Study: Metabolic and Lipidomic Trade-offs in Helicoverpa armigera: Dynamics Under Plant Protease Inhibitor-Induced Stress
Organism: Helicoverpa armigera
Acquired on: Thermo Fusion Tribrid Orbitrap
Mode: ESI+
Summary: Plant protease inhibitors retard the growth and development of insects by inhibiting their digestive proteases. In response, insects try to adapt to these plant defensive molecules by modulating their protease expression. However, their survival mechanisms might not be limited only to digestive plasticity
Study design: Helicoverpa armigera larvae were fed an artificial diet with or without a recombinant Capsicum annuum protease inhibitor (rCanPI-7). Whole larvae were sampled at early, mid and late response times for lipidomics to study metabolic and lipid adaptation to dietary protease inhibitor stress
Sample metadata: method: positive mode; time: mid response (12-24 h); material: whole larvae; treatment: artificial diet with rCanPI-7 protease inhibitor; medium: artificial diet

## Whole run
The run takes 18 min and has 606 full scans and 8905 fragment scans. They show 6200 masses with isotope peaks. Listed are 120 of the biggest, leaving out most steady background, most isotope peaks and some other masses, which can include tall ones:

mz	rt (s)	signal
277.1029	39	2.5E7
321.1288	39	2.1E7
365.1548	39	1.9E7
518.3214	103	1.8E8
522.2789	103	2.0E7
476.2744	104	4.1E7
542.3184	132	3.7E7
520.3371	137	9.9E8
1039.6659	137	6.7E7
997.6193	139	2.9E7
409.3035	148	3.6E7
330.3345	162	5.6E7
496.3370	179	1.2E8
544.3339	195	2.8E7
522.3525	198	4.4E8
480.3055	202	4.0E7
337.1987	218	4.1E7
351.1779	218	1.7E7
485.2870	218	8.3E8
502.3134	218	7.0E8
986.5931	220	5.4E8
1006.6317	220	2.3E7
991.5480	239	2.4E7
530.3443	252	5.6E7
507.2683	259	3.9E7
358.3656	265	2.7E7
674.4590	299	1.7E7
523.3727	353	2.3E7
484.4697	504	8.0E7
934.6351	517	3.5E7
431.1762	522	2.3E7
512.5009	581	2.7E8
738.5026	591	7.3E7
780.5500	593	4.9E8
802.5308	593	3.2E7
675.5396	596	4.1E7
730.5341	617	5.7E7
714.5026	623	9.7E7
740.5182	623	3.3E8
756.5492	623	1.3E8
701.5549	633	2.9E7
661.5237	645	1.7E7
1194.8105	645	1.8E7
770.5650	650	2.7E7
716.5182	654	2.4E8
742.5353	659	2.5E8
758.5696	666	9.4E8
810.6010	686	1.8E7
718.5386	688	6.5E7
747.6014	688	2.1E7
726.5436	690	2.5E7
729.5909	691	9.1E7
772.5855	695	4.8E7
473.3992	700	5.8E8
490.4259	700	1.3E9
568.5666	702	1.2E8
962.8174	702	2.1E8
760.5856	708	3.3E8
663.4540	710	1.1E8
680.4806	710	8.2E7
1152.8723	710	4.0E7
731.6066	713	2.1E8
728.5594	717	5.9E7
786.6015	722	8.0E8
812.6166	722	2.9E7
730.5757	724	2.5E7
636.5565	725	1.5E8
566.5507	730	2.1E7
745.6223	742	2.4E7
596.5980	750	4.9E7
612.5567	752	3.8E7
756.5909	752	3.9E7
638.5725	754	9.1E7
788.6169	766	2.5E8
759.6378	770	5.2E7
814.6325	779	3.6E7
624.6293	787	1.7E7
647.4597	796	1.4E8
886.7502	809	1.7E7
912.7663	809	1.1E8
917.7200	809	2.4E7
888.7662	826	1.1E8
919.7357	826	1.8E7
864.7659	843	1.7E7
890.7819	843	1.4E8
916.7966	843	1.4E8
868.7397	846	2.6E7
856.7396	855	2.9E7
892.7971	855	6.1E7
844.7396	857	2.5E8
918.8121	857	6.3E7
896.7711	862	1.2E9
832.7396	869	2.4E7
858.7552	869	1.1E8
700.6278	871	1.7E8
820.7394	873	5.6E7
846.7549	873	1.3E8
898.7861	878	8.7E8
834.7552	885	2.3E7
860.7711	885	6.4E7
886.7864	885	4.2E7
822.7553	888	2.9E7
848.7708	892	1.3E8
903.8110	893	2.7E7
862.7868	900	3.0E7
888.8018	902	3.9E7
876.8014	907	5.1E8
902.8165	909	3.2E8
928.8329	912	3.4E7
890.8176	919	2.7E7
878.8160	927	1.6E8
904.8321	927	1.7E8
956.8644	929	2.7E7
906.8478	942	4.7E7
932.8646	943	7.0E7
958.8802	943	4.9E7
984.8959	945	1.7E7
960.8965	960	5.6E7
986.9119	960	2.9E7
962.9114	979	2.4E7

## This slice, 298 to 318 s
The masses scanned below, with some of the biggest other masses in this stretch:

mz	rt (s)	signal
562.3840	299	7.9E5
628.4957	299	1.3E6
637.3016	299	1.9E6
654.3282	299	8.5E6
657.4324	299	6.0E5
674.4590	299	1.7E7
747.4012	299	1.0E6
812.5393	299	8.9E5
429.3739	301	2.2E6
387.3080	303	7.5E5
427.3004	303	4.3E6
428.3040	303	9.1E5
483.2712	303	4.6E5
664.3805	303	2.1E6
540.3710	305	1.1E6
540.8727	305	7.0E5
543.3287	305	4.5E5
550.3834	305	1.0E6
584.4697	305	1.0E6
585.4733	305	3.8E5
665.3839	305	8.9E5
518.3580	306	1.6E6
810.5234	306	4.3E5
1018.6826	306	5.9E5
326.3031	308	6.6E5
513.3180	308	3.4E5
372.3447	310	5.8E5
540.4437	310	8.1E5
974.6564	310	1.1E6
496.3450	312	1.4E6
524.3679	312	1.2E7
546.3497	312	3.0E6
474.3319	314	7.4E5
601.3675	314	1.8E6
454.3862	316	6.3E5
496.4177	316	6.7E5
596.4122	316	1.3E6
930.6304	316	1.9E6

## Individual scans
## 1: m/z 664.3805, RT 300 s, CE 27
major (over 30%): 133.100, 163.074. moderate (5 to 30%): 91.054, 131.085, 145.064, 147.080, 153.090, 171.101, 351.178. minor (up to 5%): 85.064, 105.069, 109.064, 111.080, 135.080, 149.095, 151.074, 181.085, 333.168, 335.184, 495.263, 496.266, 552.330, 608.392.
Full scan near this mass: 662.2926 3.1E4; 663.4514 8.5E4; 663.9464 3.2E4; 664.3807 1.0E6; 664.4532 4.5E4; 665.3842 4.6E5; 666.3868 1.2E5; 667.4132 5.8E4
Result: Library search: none. Tentative formulas, best first: C32H59NO11P+ 0.22. Low-mass fragments fit 133.100 C10H13+, 131.085 C10H11+, 91.054 C7H7+.

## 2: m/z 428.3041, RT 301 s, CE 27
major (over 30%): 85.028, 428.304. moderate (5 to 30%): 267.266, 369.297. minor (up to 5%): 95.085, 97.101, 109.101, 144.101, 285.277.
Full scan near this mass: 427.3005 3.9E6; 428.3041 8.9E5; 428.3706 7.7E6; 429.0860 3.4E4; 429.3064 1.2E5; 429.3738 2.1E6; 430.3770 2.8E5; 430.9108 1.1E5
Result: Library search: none. Tentative formulas, best first: C23H42NO6+ 0.18. Low-mass fragments fit 85.028 C4H5O2+. The spectrum may be mixed.

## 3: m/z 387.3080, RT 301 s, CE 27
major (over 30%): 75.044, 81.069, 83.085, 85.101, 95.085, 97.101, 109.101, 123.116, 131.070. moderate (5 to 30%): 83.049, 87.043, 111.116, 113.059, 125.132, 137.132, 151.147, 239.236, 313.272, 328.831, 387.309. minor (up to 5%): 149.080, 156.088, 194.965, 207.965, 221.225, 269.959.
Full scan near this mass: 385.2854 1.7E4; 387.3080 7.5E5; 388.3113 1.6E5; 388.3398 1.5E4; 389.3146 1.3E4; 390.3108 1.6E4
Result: Likely formula C22H42O5 ([M+H]+, ion C22H43O5+).
Peaks:
m/z 387.309 precursor
m/z 313.272 C19H37O3+
m/z 239.236 C16H31O+
m/z 221.225 C16H29+
m/z 151.147 C11H19+
m/z 149.080 C6H13O4+
m/z 137.132 C10H17+
m/z 131.070 C6H11O3+
m/z 125.132 C9H17+
m/z 123.116 C9H15+
m/z 113.059 C6H9O2+
m/z 111.116 C8H15+
m/z 109.101 C8H13+
m/z 97.101 C7H13+
m/z 95.085 C7H11+
m/z 87.043 C4H7O2+
m/z 85.101 C6H13+
m/z 83.085 C6H11+
m/z 83.049 C5H7O+
m/z 81.069 C6H9+
m/z 75.044 C3H7O2+
Chance of each structure for C22H44O6 [M+H-H2O]+:
5% [3-(2,3-dihydroxypropoxy)-2-hydroxypropyl] hexadecanoate, CCCCCCCCCCCCCCCC(=O)OCC(O)COCC(O)CO
95% not listed

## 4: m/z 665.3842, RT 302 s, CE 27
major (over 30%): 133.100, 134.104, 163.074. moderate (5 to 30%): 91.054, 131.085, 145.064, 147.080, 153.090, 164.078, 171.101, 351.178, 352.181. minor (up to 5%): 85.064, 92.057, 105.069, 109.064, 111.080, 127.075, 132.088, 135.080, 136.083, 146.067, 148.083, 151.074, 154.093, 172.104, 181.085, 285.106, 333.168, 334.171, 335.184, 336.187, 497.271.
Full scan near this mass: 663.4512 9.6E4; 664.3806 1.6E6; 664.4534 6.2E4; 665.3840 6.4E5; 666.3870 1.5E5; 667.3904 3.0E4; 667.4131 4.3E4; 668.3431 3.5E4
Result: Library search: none. Formula: undetermined. Low-mass fragments fit 133.100 C10H13+, 131.085 C10H11+, 91.054 C7H7+.

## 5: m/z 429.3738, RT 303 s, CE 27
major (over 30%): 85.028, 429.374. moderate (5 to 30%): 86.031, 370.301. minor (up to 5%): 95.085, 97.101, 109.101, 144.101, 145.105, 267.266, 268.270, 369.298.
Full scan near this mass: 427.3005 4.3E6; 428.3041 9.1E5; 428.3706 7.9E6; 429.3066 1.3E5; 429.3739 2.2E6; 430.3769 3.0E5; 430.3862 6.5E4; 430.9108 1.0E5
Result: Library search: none. Tentative formulas, best first: C29H49O2+ 0.19. Precursor loses C3H9N to 370.301. Low-mass fragments fit 85.028 C4H5O2+.

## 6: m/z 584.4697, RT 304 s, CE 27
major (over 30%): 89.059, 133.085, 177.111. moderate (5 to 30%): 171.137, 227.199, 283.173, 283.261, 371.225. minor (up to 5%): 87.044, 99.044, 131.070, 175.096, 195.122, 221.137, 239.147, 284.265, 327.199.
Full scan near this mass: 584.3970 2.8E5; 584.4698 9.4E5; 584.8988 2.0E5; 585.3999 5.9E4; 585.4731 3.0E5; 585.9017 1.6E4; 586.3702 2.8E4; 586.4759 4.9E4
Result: Tentatively CCCCCCCCCCCCCCOCCOCCOCCOCCOCCOCCOCCOCCO or a related isomer (C30H62O9, [M+NH4]+).
Peaks:
m/z 371.225 C16H35O9+
m/z 327.199 C14H31O8+
m/z 283.261 C18H35O2+
m/z 283.173 C12H27O7+
m/z 227.199 C14H27O2+
m/z 177.111 C8H17O4+
m/z 171.137 C10H19O2+
m/z 133.085 C6H13O3+
m/z 89.059 C4H9O2+
m/z 87.044 C4H7O2+

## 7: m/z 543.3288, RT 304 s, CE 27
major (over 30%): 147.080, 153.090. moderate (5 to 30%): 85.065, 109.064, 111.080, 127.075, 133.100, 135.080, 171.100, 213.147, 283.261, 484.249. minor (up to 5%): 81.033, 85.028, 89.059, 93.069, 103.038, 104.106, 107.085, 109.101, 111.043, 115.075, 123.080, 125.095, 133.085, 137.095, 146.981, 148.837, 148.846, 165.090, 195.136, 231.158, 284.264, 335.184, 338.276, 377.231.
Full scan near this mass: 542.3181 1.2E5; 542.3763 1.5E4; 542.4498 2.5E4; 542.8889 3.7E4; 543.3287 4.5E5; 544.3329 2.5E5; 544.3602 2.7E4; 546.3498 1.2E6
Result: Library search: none. Tentative formulas, best first: C32H47O7+ 0.16; C27H47N2O9+ 0.13. Low-mass fragments fit 133.100 C10H13+.

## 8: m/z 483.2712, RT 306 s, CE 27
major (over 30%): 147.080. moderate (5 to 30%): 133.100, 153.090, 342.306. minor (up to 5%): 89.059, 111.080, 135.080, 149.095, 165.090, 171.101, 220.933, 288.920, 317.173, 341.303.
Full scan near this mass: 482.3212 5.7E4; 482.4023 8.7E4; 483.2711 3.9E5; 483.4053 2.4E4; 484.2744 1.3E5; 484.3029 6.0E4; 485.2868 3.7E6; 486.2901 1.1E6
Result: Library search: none. Tentative formulas, best first: C22H44O9P+ 0.40. Low-mass fragments fit 133.100 C10H13+.

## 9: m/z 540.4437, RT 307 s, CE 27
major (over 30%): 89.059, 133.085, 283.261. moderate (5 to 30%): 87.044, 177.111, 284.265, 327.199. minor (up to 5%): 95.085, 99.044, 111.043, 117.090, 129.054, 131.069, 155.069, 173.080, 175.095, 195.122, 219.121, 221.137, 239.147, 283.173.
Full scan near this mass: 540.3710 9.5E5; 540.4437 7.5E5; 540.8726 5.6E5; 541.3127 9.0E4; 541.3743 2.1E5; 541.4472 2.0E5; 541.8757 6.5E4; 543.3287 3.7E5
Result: Tentatively CCCCCCCCCCCCCCOCCOCCOCCOCCOCCOCCOCCO or a related isomer (C28H58O8, [M+NH4]+). A better scan would help confirm this. The spectrum may be mixed.
Peaks:
m/z 327.199 C14H31O8+
m/z 283.261 C18H35O2+
m/z 283.173 C12H27O7+
m/z 99.044 C5H7O2+
m/z 87.044 C4H7O2+

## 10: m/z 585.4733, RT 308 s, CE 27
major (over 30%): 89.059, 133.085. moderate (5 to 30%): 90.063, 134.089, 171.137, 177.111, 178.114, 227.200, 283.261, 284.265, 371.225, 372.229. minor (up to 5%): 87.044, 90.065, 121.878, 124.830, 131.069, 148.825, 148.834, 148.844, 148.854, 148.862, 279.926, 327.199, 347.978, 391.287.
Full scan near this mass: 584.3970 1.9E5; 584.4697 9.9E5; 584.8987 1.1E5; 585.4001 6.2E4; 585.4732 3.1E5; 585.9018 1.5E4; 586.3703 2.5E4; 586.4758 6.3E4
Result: Tentatively CCCCCCCCCCCCCCOCCOCCOCCOCCOCCOCCOCCOCCO or a related isomer (C30H62O9, [M+NH4]+). The selected precursor is its M+1 isotope peak.

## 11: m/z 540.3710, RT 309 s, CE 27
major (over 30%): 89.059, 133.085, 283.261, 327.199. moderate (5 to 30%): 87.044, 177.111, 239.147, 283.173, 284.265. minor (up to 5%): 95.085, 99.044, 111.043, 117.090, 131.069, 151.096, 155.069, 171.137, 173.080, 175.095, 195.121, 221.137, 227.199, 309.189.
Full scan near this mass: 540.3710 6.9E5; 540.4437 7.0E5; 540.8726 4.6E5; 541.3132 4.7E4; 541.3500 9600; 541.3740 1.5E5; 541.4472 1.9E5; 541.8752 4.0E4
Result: Best ion formula, uncertain: C26H54NO10+. The spectrum may be mixed.
Peaks:
m/z 327.199 C14H31O8+
m/z 283.261 C18H35O2+
m/z 283.173 C12H27O7+
m/z 239.147 C10H23O6+
m/z 221.137 C10H21O5+
m/z 177.111 C8H17O4+
m/z 155.069 C8H11O3+
m/z 133.085 C6H13O3+
m/z 89.059 C4H9O2+
m/z 87.044 C4H7O2+

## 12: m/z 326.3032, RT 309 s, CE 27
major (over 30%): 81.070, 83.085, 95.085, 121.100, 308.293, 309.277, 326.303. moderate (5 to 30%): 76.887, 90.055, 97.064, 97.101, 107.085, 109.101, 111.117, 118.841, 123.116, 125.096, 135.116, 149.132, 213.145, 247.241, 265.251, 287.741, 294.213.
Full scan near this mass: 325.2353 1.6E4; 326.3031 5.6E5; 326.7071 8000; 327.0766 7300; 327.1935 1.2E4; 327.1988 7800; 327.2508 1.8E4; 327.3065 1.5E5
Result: A weak lead: NAE 18:1, C20H39NO2, [M+H]+.
Peaks:
m/z 326.303 precursor
m/z 309.277 C20H37O2+
m/z 308.293 C20H38NO+
m/z 265.251 C18H33O+
m/z 247.241 C18H31+
m/z 149.132 C11H17+
m/z 135.116 C10H15+
m/z 125.096 C8H13O+
m/z 123.116 C9H15+
m/z 121.100 C9H13+
m/z 111.117 C8H15+
m/z 109.101 C8H13+
m/z 107.085 C8H11+
m/z 97.101 C7H13+
m/z 97.064 C6H9O+
m/z 95.085 C7H11+
m/z 90.055 C3H8NO2+
m/z 83.085 C6H11+
m/z 81.070 C6H9+

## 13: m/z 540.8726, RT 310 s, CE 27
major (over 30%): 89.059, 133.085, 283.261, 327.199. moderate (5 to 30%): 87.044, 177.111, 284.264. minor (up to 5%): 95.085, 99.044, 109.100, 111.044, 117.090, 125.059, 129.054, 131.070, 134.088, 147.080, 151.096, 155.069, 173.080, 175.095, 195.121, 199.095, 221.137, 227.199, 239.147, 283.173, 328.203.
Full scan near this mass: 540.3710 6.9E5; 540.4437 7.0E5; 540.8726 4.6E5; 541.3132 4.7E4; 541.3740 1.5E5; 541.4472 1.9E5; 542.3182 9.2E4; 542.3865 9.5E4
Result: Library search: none. Formula: undetermined. Low-mass fragments fit 89.059 C4H9O2+, 87.044 C4H7O2+. Often a marker: 89.059 (polyethylene glycol unit); isomers are possible. The spectrum may be mixed.

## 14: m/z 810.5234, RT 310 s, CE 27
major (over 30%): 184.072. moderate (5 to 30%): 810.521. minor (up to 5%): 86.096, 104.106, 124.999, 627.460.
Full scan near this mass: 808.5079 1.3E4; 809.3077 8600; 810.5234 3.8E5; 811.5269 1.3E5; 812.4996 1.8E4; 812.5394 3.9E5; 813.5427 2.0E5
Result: Likely formula C44H76NO10P ([M+H]+, ion C44H77NO10P+).
Peaks:
m/z 810.521 precursor
m/z 184.072 C5H15NO4P+
Chance of each structure:
4% CCCCCCCCCCCCCCCC(=O)OCC(COP(=O)([O-])OCC[N+](C)(C)C)OC(=O)CCCC=CCC1C=CC(=O)C1=CC1OC1CCCCC as [M+H]+
3% CCCCCC=CC=CC(=O)CCCCCCCC(=O)OC(COC(=O)CCCCCCCCc1oc(CCC)c(C)c1C)COP(=O)(O)OCC[N+](C)(C)C as [M+H]+
3% CCC=CCC(O)C=CC=CCCCCCCCC(=O)OC(COC(=O)CCCCCCCCc1oc(CCC)c(C)c1C)COP(=O)(O)OCC[N+](C)(C)C as [M+H]+
3% CCC=CCC(O)C=CC=CCCCCCCCC(=O)OCC(COP(=O)(O)OCC[N+](C)(C)C)OC(=O)CCCCCCCCc1oc(CCC)c(C)c1C as [M+H]+
87% not listed

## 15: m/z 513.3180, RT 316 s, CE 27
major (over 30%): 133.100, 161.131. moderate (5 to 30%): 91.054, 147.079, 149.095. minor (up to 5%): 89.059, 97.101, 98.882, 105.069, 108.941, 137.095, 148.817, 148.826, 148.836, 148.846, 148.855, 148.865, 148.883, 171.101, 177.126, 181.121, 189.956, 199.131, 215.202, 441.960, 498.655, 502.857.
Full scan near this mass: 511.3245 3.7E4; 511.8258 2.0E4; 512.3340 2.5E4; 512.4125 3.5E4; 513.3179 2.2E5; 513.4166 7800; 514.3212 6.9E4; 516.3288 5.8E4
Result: Best ion formula, uncertain: C31H45O6+. Another ion of the same compound would help confirm this.
Peaks:
m/z 161.131 C12H17+
m/z 149.095 C10H13O+
m/z 147.079 C10H11O+
m/z 133.100 C10H13+
m/z 91.054 C7H7+

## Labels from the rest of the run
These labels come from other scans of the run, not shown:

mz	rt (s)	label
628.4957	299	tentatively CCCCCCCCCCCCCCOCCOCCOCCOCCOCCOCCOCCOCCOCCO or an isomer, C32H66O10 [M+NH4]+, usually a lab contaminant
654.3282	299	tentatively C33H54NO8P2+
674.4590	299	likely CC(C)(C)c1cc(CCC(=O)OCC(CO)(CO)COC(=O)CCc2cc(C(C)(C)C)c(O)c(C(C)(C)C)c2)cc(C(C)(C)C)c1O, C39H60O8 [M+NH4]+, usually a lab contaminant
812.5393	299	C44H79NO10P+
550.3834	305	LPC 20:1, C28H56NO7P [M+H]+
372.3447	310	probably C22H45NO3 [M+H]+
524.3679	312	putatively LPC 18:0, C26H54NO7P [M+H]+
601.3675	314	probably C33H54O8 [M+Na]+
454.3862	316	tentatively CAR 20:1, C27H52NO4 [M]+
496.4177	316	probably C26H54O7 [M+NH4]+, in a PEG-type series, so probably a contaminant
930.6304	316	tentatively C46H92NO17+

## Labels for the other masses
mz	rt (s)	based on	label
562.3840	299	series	likely a PEG-type polymer or detergent, in a series 44.026 Da apart in neutral mass
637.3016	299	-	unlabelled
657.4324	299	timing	probably [M+H]+ of the molecule that gives 674.4590 (C39H60O8), usually a lab contaminant
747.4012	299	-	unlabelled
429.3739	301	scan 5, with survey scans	probably an isotope peak of 428.3706
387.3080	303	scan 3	probably C22H42O5 [M+H]+
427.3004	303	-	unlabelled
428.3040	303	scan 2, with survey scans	probably an isotope peak of 427.3004
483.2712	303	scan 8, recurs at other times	unlabelled (perhaps background, or a peak's tail)
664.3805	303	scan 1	unlabelled
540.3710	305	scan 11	tentatively C26H54NO10+ (the spectrum may be mixed), in a PEG-type series, so probably a contaminant
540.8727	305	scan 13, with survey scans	probably an isotope peak of 540.3710
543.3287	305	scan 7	unlabelled
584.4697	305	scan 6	tentatively CCCCCCCCCCCCCCOCCOCCOCCOCCOCCOCCOCCOCCO or an isomer, C30H62O9 [M+NH4]+, usually a lab contaminant
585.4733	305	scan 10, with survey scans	probably an isotope peak of 584.4697
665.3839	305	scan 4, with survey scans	probably an isotope peak of 664.3805
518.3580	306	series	likely a PEG-type polymer or detergent, in a series 44.026 Da apart in neutral mass
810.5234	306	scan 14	probably C44H76NO10P [M+H]+
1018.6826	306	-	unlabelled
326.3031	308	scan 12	tentatively NAE 18:1, C20H39NO2 [M+H]+
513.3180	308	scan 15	tentatively C31H45O6+
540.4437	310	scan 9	tentatively CCCCCCCCCCCCCCOCCOCCOCCOCCOCCOCCOCCO or an isomer, C28H58O8 [M+NH4]+ (the spectrum may be mixed), usually a lab contaminant
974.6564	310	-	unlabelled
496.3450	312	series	likely a PEG-type polymer or detergent, in a series 44.026 Da apart in neutral mass
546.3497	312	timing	probably [M+Na]+ of the molecule that gives 524.3679 (putatively LPC 18:0)
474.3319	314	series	likely a PEG-type polymer or detergent, in a series 44.026 Da apart in neutral mass
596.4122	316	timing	probably [M+NH4]+ of the molecule that gives 601.3675 (C33H54O8)

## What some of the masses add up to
- At 299 s, 2 masses probably come from one molecule, likely CC(C)(C)c1cc(CCC(=O)OCC(CO)(CO)COC(=O)CCc2cc(C(C)(C)C)c(O)c(C(C)(C)C)c2)cc(C(C)(C)C)c1O (C39H60O8), usually a lab contaminant: 674.4590 [M+NH4]+ and 657.4324 [M+H]+.
- At 312 s, 2 masses probably come from one molecule, putatively LPC 18:0 (C26H54NO7P): 524.3679 [M+H]+ and 546.3497 [M+Na]+.
- At 314 s, 2 masses probably come from one molecule, C33H54O8: 601.3675 [M+Na]+ and 596.4122 [M+NH4]+.